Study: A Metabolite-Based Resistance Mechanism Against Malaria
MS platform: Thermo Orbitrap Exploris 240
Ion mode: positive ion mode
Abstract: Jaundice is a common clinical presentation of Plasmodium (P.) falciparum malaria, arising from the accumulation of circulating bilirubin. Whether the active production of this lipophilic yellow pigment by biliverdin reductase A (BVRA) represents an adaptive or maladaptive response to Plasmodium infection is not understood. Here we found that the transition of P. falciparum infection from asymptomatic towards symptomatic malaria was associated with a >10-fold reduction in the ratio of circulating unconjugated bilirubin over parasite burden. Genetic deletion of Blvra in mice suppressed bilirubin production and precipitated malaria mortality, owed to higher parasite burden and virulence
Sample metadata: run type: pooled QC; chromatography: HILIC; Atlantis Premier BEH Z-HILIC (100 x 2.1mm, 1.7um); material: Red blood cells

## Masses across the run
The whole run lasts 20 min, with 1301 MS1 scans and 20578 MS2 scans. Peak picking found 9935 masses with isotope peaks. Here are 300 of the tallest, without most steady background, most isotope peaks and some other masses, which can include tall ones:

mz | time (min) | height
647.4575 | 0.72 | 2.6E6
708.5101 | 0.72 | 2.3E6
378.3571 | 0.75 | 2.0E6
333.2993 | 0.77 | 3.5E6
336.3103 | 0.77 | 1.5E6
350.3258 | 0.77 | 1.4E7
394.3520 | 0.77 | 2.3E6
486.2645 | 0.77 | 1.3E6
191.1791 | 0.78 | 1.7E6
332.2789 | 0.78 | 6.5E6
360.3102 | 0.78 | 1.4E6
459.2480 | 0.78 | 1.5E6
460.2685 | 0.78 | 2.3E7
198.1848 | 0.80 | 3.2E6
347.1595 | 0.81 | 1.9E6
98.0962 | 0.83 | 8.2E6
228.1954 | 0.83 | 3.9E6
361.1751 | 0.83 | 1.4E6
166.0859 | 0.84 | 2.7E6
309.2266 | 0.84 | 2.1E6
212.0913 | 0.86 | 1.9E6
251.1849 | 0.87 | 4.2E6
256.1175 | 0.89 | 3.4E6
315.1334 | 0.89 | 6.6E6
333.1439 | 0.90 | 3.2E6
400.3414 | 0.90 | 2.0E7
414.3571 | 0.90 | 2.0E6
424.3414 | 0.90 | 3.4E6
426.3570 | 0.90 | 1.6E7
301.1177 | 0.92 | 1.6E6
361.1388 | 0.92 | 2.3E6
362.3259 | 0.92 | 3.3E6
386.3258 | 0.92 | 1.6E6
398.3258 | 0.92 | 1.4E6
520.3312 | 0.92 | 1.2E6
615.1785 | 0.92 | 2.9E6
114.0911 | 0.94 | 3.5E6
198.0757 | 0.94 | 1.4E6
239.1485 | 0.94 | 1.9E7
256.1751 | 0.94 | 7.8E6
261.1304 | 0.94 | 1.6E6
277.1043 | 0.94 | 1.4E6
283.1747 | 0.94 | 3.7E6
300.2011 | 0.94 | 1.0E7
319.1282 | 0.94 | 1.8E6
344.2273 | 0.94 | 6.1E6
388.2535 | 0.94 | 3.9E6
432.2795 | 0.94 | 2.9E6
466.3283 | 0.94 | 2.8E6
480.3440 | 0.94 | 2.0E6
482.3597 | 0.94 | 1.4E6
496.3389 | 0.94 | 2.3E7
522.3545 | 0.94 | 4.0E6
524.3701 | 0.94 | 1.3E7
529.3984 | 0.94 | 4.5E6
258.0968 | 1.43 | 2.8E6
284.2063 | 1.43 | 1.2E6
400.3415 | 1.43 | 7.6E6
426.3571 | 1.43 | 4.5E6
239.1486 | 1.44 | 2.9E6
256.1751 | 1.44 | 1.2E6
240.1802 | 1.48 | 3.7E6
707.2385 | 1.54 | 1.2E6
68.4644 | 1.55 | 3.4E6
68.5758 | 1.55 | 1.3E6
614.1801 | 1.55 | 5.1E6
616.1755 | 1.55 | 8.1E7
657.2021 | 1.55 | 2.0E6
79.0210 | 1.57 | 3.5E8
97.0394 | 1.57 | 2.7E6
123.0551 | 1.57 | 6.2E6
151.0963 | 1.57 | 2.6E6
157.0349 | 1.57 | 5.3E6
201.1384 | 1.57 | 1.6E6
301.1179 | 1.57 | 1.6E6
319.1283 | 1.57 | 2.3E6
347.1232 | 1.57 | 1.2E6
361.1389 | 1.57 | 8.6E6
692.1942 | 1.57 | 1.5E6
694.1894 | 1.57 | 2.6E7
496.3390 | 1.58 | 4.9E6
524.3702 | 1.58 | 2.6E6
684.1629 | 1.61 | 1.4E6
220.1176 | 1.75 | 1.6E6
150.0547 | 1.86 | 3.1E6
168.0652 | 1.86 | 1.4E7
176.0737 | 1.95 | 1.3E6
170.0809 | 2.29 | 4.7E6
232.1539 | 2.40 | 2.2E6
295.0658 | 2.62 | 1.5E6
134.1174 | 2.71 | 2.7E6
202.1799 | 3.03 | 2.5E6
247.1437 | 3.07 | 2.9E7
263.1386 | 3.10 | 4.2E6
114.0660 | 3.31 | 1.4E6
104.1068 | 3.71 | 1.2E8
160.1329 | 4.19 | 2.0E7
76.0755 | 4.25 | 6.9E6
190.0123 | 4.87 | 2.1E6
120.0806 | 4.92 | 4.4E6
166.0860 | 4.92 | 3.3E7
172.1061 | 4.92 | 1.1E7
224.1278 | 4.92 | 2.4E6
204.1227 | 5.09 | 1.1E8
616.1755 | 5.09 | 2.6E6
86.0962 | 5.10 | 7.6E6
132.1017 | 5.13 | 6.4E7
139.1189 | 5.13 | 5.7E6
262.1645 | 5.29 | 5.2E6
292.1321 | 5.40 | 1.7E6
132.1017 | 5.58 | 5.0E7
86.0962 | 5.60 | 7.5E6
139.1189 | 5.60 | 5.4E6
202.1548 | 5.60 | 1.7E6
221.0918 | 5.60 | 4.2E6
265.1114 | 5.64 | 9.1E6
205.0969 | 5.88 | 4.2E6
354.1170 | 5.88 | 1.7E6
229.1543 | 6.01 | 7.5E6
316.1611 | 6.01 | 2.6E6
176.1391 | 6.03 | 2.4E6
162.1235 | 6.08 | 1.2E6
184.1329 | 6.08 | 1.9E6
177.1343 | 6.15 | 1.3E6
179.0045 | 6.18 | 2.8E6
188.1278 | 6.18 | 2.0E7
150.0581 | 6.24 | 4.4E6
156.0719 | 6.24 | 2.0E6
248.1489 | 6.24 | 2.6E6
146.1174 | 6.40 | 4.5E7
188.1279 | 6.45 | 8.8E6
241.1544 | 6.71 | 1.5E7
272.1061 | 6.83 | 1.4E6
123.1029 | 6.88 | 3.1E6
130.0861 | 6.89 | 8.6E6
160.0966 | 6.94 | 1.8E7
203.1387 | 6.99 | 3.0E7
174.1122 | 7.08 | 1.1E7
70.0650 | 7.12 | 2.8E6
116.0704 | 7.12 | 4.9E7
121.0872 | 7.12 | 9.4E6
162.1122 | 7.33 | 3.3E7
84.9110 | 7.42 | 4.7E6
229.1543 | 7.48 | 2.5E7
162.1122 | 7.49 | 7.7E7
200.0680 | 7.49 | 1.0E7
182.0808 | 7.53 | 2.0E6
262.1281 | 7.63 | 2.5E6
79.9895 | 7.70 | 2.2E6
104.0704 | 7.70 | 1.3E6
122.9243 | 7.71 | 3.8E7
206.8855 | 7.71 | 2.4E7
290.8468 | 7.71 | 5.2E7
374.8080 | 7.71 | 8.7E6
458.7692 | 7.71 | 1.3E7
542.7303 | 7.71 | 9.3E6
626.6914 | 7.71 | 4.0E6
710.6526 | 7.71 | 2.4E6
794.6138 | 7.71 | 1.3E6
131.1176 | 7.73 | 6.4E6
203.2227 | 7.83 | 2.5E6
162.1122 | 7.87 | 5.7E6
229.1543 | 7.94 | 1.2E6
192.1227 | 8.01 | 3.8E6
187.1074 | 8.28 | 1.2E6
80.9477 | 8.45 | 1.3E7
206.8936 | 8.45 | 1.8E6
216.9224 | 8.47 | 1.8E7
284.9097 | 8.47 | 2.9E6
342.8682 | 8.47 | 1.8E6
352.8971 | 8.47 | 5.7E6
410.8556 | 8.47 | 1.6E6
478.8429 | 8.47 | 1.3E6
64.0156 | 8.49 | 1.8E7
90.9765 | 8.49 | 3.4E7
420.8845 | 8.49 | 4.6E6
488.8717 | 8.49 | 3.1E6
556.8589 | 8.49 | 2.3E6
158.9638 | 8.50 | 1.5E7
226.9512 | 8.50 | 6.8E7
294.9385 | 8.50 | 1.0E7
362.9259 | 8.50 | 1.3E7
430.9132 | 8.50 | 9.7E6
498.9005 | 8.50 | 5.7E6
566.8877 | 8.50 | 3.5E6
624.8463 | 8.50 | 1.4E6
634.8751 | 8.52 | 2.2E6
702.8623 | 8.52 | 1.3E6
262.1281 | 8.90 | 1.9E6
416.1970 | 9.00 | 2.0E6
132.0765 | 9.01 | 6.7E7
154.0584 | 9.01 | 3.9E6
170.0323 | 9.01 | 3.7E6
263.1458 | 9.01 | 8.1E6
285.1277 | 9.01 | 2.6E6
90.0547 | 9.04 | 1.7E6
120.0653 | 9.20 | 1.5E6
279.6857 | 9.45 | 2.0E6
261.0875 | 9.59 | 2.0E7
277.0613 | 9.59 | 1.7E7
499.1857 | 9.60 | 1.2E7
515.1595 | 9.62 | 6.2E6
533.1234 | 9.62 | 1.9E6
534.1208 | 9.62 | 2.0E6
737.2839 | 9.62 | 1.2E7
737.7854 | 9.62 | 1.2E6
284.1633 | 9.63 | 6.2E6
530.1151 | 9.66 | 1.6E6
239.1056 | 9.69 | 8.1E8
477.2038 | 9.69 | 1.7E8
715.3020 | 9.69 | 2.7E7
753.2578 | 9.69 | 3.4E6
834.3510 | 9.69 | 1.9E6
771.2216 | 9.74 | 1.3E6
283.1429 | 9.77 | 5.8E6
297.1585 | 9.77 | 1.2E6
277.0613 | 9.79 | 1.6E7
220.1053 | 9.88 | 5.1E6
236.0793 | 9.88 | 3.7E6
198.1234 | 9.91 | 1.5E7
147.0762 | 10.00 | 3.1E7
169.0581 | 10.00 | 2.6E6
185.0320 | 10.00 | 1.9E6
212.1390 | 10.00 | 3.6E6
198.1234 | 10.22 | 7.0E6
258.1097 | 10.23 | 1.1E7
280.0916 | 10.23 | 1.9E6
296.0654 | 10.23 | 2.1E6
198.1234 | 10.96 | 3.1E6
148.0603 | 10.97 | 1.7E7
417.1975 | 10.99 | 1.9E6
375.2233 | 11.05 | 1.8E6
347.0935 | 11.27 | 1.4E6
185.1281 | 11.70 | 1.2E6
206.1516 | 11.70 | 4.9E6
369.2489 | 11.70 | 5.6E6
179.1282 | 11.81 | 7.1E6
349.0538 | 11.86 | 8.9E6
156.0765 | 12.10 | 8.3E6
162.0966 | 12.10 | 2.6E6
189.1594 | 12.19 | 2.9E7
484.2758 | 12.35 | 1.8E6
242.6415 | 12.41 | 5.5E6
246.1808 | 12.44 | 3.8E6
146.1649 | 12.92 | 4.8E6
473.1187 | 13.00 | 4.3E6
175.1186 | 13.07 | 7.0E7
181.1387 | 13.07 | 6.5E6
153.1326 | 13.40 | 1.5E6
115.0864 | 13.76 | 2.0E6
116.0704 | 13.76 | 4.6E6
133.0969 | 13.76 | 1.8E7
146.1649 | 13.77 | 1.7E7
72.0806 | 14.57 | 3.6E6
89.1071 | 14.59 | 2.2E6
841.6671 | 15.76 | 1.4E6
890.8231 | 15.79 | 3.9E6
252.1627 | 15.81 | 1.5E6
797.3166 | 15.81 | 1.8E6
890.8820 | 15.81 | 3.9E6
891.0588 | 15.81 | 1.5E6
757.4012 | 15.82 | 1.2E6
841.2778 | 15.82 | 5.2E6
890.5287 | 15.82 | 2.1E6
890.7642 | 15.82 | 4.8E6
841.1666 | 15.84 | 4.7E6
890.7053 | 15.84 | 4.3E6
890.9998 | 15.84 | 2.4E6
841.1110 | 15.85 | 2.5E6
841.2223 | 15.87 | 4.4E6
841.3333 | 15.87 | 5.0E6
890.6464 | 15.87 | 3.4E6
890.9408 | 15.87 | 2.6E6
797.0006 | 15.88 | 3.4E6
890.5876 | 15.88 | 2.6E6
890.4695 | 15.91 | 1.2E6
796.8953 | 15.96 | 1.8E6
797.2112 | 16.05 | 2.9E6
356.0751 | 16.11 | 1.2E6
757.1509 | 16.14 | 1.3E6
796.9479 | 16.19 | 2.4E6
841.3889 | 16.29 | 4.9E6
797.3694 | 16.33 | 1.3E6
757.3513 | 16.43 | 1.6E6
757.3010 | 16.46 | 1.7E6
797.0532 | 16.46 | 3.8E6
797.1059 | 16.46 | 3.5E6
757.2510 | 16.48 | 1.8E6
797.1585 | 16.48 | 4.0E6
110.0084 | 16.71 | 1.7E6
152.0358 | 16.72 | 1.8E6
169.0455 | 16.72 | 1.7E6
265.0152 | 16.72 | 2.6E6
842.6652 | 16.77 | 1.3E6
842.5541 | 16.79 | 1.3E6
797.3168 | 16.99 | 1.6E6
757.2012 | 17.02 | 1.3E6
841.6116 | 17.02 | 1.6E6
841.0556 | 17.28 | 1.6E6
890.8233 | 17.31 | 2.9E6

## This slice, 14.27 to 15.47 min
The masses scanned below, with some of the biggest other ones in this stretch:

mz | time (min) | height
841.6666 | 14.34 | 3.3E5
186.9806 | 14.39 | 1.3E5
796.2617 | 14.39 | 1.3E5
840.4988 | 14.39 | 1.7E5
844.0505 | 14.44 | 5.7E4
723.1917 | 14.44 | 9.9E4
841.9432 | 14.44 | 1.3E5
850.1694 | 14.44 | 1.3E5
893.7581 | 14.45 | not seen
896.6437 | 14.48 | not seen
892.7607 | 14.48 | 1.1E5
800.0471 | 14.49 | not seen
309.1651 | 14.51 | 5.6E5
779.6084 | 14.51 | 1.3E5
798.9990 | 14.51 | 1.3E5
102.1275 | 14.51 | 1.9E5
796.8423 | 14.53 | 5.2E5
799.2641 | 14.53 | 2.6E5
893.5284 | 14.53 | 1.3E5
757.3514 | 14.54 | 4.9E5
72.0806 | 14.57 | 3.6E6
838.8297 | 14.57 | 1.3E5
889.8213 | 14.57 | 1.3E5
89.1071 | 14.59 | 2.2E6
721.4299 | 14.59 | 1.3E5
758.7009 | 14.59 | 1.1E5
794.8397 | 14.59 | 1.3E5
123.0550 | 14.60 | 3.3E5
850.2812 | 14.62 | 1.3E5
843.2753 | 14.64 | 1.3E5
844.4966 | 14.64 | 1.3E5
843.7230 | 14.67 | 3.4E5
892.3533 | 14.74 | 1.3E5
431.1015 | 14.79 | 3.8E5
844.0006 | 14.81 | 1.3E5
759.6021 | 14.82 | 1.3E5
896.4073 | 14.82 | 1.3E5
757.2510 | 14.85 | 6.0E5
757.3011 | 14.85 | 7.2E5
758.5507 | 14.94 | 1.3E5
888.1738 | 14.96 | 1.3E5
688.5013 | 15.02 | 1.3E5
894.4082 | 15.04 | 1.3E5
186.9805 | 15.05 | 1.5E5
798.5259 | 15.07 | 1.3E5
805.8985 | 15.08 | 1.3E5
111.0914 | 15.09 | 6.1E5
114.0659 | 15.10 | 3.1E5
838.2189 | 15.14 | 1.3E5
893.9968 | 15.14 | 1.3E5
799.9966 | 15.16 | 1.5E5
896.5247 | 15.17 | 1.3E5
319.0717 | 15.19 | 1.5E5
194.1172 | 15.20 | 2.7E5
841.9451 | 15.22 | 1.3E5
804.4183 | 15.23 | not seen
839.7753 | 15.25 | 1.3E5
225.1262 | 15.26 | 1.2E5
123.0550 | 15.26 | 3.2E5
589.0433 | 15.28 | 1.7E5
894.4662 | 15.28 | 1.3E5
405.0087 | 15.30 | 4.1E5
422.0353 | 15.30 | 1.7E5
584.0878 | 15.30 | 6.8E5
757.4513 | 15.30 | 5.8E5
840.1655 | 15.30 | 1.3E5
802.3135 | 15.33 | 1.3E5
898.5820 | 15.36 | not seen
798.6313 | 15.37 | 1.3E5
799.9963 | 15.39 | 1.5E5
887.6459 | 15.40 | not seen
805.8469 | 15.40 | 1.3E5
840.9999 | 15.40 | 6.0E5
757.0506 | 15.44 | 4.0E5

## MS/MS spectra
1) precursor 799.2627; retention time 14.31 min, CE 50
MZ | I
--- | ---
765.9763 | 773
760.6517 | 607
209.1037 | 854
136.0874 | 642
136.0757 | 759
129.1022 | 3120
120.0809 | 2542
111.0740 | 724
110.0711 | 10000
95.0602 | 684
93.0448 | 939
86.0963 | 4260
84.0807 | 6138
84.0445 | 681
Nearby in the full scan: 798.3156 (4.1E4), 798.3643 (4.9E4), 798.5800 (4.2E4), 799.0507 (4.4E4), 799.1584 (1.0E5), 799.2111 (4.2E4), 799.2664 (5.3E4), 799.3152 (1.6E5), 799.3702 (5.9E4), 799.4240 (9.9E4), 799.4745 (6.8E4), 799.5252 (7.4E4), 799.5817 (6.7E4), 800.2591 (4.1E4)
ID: Fragments with one fitting formula: 136.0757 C8H10NO+, 129.1022 C6H13N2O+, 120.0809 C8H10N+, 110.0711 C5H8N3+, 95.0602 C5H7N2+, 93.0448 C5H5N2+, 86.0963 C5H12N+, 84.0807 C5H10N+, 84.0445 C4H6NO+. The spectrum may be mixed.

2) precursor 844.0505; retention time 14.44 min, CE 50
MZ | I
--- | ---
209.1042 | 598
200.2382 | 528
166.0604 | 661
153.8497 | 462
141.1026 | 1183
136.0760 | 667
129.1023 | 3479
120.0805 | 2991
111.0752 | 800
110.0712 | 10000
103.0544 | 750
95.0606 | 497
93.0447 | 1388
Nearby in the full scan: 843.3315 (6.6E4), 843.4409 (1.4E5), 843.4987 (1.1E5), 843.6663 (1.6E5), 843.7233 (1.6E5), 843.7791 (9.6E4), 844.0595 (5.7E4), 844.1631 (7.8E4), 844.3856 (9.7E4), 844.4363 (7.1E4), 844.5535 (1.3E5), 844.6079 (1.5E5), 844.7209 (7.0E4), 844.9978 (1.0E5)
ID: Fragments with one fitting formula: 141.1026 C7H13N2O+, 136.0760 C8H10NO+, 129.1023 C6H13N2O+, 120.0805 C8H10N+, 110.0712 C5H8N3+, 103.0544 C8H7+, 93.0447 C5H5N2+.

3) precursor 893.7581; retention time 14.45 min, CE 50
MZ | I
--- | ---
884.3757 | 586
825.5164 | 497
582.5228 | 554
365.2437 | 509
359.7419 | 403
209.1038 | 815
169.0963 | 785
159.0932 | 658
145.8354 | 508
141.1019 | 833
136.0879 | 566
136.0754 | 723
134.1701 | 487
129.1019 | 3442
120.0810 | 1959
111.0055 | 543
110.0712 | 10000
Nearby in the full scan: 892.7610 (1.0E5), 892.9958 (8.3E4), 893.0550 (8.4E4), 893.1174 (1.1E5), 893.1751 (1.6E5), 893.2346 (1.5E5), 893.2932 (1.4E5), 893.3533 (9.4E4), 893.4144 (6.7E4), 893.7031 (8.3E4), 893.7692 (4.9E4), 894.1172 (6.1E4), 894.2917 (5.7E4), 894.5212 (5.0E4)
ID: Fragments with one fitting formula: 141.1019 C7H13N2O+, 136.0754 C8H10NO+, 129.1019 C6H13N2O+, 120.0810 C8H10N+, 110.0712 C5H8N3+.

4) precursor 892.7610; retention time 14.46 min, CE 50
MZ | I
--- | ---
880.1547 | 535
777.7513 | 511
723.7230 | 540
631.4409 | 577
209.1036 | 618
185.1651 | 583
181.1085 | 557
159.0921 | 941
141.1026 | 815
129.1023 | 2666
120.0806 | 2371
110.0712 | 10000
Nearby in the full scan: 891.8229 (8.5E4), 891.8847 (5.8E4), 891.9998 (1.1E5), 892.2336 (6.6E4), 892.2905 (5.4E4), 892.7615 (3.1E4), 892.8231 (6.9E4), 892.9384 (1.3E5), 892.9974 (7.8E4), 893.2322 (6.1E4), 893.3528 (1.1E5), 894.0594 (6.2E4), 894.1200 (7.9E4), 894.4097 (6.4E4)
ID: Fragments with one fitting formula: 141.1026 C7H13N2O+, 129.1023 C6H13N2O+, 120.0806 C8H10N+, 110.0712 C5H8N3+. The spectrum may be mixed.

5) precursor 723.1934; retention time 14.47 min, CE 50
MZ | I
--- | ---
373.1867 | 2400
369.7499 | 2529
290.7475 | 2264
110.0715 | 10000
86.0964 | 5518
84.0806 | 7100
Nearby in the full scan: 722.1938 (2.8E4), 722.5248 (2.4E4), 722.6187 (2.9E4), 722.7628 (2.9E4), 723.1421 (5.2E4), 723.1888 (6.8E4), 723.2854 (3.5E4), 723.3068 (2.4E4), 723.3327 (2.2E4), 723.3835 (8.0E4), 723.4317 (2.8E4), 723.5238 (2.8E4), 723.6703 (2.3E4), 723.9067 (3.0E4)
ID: Fragments with one fitting formula: 110.0715 C5H8N3+, 86.0964 C5H12N+, 84.0806 C5H10N+. The spectrum may be mixed.

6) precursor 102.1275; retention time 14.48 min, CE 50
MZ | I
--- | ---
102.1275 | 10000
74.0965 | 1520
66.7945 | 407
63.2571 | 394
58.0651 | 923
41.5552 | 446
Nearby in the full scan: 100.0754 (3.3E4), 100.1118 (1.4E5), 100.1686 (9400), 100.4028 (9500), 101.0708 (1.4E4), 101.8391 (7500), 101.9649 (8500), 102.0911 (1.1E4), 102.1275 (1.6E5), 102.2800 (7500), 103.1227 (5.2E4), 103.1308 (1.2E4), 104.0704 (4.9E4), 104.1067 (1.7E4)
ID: Ion C6H16N+, likely [M+H]+ of C6H15N; structure open. Class: Organonitrogen compounds.
Fragment ions:
102.1275 = C6H16N+ (precursor)
74.0965 = C4H12N+ (loss of C2H4)
58.0651 = C3H8N+ (loss of C3H8)
Candidates for C6H15N [M+H]+, with the chance of each:
Triethylamine, CCN(CC)CC 0.50
other 0.50

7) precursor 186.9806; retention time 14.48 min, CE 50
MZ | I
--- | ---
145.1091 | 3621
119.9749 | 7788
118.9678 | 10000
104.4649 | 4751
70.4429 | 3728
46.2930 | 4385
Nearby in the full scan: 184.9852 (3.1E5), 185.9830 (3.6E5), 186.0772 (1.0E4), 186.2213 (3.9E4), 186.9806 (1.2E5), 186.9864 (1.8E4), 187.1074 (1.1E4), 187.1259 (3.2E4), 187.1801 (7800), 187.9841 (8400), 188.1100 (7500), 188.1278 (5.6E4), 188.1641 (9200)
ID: Reads as inorganic or metal-containing ion. A better scan would help confirm this.

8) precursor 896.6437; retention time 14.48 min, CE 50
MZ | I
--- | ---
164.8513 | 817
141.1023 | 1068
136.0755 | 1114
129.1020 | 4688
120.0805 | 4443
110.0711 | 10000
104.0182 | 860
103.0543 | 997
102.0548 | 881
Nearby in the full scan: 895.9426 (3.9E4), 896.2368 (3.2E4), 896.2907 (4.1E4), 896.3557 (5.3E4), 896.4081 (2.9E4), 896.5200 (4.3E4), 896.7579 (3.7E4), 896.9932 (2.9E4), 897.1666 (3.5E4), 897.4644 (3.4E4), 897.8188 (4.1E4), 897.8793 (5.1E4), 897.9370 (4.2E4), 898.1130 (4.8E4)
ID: Fragments with one fitting formula: 141.1023 C7H13N2O+, 136.0755 C8H10NO+, 129.1020 C6H13N2O+, 120.0805 C8H10N+, 110.0711 C5H8N3+, 103.0543 C8H7+, 102.0548 C4H8NO2+.

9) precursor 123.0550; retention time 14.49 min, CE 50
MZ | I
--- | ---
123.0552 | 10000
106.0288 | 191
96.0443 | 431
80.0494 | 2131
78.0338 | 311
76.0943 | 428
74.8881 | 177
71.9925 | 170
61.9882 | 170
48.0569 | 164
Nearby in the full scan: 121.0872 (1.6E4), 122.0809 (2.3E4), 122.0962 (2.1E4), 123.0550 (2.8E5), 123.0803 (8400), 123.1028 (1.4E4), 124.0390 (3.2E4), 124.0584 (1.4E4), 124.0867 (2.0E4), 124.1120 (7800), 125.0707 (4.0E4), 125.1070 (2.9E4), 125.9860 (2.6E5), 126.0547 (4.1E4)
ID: Likely Nicotinamide, NC(=O)c1cccnc1 or a close isomer (C6H6N2O, [M+H]+). Class: Pyridines and derivatives.
Fragment ions:
123.0552 = C6H7N2O+ (precursor)
106.0288 = C6H4NO+ (loss of NH3)
96.0443 = C5H6NO+ (loss of HCN)
80.0494 = C5H6N+ (loss of HNCO)
78.0338 = C5H4N+ (loss of CH3NO)
Candidates for C6H6N2O [M+H]+, with the chance of each:
Nicotinamide, NC(=O)c1cccnc1 0.46
other 0.54

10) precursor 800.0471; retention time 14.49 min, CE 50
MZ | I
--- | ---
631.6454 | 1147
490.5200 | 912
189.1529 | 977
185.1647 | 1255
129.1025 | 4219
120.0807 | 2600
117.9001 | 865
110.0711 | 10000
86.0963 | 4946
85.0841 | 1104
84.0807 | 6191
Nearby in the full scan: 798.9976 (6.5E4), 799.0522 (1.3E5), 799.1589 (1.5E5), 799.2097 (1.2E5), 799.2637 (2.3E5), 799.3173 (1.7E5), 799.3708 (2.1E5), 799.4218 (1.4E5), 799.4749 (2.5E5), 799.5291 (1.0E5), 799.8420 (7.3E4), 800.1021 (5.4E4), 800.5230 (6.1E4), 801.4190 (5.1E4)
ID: Fragments with one fitting formula: 129.1025 C6H13N2O+, 120.0807 C8H10N+, 110.0711 C5H8N3+, 86.0963 C5H12N+, 84.0807 C5H10N+.

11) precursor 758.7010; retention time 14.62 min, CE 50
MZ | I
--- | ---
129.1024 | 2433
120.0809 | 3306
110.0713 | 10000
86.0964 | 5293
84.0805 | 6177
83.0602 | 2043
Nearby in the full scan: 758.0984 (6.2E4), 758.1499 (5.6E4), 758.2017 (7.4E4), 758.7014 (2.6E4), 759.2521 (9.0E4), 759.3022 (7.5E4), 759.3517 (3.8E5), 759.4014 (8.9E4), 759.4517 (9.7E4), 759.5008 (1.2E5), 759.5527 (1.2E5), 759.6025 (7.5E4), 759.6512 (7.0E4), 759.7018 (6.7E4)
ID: Fragments with one fitting formula: 129.1024 C6H13N2O+, 120.0809 C8H10N+, 110.0713 C5H8N3+, 86.0964 C5H12N+, 84.0805 C5H10N+, 83.0602 C4H7N2+. The spectrum may be mixed.

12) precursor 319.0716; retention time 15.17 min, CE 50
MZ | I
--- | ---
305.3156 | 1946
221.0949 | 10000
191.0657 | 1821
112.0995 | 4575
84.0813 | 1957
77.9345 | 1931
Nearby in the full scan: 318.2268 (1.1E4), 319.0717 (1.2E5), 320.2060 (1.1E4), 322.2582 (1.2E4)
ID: Ion C8H20N2O7PS+, likely [M+H]+ of C8H19N2O7PS; structure open. A better scan would help confirm this.
Fragment ions:
221.0949 = C8H17N2O3S+ (loss of H3PO4)
84.0813 = C5H10N+
Candidates for C8H19N2O7PS [M+H]+, with the chance of each:
O=P(O)(O)OCCN1CCN(CCS(=O)(=O)O)CC1 (in silico) 0.19
other 0.81

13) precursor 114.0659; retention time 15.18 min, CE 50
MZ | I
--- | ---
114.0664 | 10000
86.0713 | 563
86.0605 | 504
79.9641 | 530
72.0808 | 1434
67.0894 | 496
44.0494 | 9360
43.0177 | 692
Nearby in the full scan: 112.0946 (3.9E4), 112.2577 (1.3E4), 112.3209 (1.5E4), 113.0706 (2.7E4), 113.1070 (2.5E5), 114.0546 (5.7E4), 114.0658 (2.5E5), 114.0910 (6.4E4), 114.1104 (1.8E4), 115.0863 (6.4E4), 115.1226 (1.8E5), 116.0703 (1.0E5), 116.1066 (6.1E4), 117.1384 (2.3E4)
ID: Likely Creatinine, CN1CC(=O)NC1=N (C4H7N3O, [M+H]+). Class: Carboxylic acids and derivatives.
Fragment ions:
114.0664 = C4H8N3O+ (precursor)
86.0713 = C3H8N3+ (loss of CO)
44.0494 = C2H6N+ (loss of C2H2N2O)
43.0177 = C2H3O+ (loss of C2H5N3)
Candidates for C4H7N3O [M+H]+, with the chance of each:
Creatinine, CN1CC(=O)NC1=N 0.87
other 0.13

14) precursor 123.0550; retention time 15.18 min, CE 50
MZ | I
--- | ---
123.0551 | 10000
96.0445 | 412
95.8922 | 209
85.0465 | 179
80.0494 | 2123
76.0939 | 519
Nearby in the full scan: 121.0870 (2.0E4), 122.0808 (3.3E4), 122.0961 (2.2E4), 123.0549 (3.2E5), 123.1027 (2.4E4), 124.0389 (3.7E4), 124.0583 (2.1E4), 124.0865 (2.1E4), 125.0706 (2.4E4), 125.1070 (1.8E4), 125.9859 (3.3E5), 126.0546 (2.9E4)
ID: [M+H]+ of C6H6N2O; a weak lead is Isonicotinamide, NC(=O)c1ccncc1 or something close to it.
Fragment ions:
123.0551 = C6H7N2O+ (precursor)
96.0445 = C5H6NO+ (loss of HCN)
80.0494 = C5H6N+ (loss of HNCO)

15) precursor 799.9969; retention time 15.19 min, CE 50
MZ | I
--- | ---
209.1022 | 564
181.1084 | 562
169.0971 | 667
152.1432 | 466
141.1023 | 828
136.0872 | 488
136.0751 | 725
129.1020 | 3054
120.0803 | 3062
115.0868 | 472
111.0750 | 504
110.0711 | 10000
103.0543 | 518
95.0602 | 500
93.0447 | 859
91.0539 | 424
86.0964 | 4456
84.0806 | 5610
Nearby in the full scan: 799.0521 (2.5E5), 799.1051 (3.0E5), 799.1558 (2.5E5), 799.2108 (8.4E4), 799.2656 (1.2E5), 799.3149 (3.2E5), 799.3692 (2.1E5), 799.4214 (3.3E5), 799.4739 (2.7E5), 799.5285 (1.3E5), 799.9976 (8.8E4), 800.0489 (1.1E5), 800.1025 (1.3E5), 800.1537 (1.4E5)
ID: Fragments with one fitting formula: 169.0971 C8H13N2O2+, 141.1023 C7H13N2O+, 129.1020 C6H13N2O+, 120.0803 C8H10N+, 110.0711 C5H8N3+, 103.0543 C8H7+, 95.0602 C5H7N2+, 93.0447 C5H5N2+, 86.0964 C5H12N+, 84.0806 C5H10N+. The spectrum may be mixed.

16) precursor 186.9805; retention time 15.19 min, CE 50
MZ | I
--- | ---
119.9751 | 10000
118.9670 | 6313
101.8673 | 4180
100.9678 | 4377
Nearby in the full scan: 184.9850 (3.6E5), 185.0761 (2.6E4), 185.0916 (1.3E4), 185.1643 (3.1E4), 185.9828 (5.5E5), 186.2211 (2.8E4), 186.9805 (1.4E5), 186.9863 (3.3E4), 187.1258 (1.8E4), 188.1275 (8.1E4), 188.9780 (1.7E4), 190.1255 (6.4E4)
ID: Reads as inorganic or metal-containing ion.

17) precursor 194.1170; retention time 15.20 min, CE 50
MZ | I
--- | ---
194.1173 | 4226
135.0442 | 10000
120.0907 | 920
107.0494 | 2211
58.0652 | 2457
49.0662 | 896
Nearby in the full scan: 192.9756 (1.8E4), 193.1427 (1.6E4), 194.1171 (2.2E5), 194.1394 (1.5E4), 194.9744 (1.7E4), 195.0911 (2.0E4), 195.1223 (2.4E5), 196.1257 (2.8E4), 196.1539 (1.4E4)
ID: Losses from the precursor: C3H9N to 135.0442. Fragments with one fitting formula: 107.0494 C7H7O+, 58.0652 C3H8N+.

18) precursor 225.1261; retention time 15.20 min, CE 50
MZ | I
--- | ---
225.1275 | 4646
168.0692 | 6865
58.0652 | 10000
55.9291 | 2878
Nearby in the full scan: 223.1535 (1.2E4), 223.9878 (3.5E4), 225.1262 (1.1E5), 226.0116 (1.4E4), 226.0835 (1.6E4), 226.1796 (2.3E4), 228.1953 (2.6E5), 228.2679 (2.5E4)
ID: Tentative composition C8H21N2O3S+.
Fragment ions:
225.1275 = C8H21N2O3S+ (precursor)
168.0692 = C5H14NO3S+ (loss of C3H7N)
58.0652 = C3H8N+

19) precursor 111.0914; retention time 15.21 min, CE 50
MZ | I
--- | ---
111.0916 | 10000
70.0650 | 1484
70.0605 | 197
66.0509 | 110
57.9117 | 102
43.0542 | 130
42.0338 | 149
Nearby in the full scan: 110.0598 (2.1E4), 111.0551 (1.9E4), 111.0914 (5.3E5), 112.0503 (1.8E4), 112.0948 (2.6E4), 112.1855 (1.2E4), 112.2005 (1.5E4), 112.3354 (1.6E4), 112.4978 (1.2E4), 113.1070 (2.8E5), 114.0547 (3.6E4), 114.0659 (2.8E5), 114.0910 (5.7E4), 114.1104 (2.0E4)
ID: Tentative composition C6H11N2+.
Fragment ions:
111.0916 = C6H11N2+ (precursor)
70.0650 = C4H8N+ (loss of C2H3N)
43.0542 = C3H7+ (loss of C3H4N2)
42.0338 = C2H4N+ (loss of C4H7N)

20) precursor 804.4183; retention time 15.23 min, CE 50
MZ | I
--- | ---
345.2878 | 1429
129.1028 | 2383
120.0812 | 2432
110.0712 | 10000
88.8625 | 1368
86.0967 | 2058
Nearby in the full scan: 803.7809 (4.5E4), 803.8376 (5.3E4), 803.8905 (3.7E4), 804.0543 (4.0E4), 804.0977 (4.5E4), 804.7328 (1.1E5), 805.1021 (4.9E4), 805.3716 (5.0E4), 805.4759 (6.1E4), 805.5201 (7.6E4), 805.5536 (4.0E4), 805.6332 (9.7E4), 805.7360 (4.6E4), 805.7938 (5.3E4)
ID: Fragments with one fitting formula: 110.0712 C5H8N3+, 86.0967 C5H12N+.

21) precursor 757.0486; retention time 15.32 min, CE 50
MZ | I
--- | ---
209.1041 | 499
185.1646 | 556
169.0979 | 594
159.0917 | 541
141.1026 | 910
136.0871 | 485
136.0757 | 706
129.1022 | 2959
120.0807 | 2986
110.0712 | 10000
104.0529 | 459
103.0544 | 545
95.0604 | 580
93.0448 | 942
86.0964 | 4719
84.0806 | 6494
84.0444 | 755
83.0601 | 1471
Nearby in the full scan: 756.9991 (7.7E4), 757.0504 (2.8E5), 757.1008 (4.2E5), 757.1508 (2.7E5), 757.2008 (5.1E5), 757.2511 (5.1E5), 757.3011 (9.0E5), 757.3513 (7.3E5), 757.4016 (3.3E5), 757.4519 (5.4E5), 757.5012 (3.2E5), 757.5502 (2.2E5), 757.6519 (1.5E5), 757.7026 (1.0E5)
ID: Fragments with one fitting formula: 159.0917 C10H11N2+, 141.1026 C7H13N2O+, 136.0757 C8H10NO+, 129.1022 C6H13N2O+, 120.0807 C8H10N+, 110.0712 C5H8N3+, 103.0544 C8H7+, 95.0604 C5H7N2+, 93.0448 C5H5N2+, 86.0964 C5H12N+, 84.0806 C5H10N+, 84.0444 C4H6NO+, 83.0601 C4H7N2+. The spectrum may be mixed.

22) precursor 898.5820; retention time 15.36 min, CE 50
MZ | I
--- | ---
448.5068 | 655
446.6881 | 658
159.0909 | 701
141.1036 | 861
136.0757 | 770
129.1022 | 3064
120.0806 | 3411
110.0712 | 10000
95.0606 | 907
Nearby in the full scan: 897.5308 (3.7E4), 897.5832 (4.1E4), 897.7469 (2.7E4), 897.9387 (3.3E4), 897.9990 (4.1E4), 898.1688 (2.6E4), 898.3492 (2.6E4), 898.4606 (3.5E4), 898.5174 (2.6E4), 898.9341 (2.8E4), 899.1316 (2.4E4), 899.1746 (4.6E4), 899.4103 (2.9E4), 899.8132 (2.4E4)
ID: Fragments with one fitting formula: 136.0757 C8H10NO+, 129.1022 C6H13N2O+, 120.0806 C8H10N+, 110.0712 C5H8N3+, 95.0606 C5H7N2+.

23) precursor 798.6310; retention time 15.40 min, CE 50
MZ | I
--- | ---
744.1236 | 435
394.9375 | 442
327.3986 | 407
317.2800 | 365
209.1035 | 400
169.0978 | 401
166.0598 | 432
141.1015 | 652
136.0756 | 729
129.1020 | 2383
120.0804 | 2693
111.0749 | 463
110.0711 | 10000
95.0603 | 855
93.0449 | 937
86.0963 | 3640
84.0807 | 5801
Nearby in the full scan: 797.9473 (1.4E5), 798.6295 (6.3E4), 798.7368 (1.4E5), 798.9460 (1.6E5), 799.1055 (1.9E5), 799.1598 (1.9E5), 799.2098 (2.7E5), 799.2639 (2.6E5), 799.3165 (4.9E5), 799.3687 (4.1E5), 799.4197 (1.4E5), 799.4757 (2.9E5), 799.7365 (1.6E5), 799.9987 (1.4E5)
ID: Fragments with one fitting formula: 136.0756 C8H10NO+, 129.1020 C6H13N2O+, 120.0804 C8H10N+, 110.0711 C5H8N3+, 95.0603 C5H7N2+, 93.0449 C5H5N2+, 86.0963 C5H12N+, 84.0807 C5H10N+. The spectrum may be mixed.

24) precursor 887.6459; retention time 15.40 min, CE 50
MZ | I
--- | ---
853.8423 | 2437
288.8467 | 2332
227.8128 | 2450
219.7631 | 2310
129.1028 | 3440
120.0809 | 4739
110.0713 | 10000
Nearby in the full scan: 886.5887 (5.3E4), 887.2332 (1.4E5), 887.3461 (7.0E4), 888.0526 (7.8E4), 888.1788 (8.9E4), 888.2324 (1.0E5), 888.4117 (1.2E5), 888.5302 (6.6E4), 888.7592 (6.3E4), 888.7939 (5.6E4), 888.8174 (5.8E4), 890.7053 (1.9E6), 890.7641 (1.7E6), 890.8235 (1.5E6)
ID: Fragments with one fitting formula: 120.0809 C8H10N+, 110.0713 C5H8N3+.

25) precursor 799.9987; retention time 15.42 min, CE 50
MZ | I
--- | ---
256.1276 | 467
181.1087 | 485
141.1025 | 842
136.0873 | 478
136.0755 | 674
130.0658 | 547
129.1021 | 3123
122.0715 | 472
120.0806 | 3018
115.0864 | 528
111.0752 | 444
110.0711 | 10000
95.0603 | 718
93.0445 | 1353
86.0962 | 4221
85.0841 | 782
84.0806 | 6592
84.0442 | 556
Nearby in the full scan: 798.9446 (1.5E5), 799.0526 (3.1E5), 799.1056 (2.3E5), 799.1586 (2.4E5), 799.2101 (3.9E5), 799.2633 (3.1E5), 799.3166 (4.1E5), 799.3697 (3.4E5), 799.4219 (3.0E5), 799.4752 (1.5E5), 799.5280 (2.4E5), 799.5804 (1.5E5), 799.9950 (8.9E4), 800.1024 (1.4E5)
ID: Fragments with one fitting formula: 141.1025 C7H13N2O+, 136.0755 C8H10NO+, 129.1021 C6H13N2O+, 120.0806 C8H10N+, 115.0864 C5H11N2O+, 110.0711 C5H8N3+, 95.0603 C5H7N2+, 93.0445 C5H5N2+, 86.0962 C5H12N+, 84.0806 C5H10N+, 84.0442 C4H6NO+. The spectrum may be mixed.

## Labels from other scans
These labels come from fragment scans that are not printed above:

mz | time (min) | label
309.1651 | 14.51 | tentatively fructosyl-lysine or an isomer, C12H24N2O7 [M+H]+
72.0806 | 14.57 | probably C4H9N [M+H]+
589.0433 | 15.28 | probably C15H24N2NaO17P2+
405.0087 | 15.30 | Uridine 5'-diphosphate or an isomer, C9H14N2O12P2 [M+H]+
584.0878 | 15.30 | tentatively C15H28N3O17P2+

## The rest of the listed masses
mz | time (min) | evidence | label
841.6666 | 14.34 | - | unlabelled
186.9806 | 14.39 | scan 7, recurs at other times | probably an inorganic or metal-containing ion (perhaps background, or a peak's tail)
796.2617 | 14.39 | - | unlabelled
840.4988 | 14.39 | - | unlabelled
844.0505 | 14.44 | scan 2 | unlabelled
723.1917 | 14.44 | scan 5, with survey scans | probably an isotope peak of 721.1917
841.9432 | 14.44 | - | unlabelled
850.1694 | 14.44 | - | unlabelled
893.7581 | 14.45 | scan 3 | unlabelled
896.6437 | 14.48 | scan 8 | unlabelled
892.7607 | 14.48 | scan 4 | unlabelled
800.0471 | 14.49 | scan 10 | unlabelled
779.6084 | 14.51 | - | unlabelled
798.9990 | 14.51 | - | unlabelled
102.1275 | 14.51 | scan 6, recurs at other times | probably C6H15N [M+H]+ (perhaps background, or a peak's tail)
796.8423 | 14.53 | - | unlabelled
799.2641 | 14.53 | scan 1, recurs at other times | unlabelled (perhaps background, or a peak's tail)
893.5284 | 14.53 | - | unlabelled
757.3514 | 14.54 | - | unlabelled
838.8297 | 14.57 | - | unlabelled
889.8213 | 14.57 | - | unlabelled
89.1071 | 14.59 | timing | probably [M+NH4]+ of the molecule that gives 72.0806 (C4H9N)
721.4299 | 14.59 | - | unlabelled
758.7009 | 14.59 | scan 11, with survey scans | probably an isotope peak of 758.2005
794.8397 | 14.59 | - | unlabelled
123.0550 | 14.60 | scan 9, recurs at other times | likely Nicotinamide or an isomer, C6H6N2O [M+H]+ (perhaps background, or a peak's tail)
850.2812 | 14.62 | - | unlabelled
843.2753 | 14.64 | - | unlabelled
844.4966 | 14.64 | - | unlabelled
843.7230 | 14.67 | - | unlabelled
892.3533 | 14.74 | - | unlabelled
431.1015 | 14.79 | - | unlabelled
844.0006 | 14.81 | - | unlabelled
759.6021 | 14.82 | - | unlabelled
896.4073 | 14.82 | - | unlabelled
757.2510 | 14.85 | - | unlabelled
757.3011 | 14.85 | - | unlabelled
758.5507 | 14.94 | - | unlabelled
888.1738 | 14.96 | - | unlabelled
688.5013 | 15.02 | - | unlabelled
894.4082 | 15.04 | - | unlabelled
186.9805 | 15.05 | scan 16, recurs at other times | probably an inorganic or metal-containing ion (perhaps background, or a peak's tail)
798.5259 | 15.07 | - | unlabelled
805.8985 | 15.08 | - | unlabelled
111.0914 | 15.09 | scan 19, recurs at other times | tentatively C6H11N2+ (perhaps background, or a peak's tail)
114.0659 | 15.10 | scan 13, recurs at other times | likely Creatinine, C4H7N3O [M+H]+ (perhaps background, or a peak's tail)
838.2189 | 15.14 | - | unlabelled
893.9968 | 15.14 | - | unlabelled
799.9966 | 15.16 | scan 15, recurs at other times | unlabelled (perhaps background, or a peak's tail)
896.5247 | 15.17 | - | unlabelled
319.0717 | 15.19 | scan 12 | probably C8H19N2O7PS [M+H]+
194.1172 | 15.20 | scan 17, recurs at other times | unlabelled (perhaps background, or a peak's tail)
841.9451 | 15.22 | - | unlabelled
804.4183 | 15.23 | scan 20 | unlabelled
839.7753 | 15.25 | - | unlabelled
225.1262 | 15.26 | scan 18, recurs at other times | tentatively C8H21N2O3S+ (perhaps background, or a peak's tail)
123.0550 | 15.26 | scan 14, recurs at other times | tentatively Isonicotinamide or an isomer, C6H6N2O [M+H]+ (perhaps background, or a peak's tail)
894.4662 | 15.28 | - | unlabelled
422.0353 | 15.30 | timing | probably [M+NH4]+ of the molecule that gives 405.0087 (Uridine 5'-diphosphate or an isomer)
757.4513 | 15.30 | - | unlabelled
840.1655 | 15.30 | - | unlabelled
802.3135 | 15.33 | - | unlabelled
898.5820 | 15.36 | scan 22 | unlabelled
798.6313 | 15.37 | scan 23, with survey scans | probably an isotope peak of 796.6321
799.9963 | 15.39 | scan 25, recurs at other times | unlabelled (perhaps background, or a peak's tail)
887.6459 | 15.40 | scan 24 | unlabelled
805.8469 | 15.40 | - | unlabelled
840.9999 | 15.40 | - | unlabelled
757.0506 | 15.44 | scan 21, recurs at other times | unlabelled (perhaps background, or a peak's tail)

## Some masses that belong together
- At 14.57 min, 2 masses probably come from one molecule, C4H9N: 72.0806 [M+H]+ and 89.1071 [M+NH4]+.
- At 15.30 min, 2 masses probably come from one molecule, Uridine 5'-diphosphate or an isomer (C9H14N2O12P2): 405.0087 [M+H]+ and 422.0353 [M+NH4]+.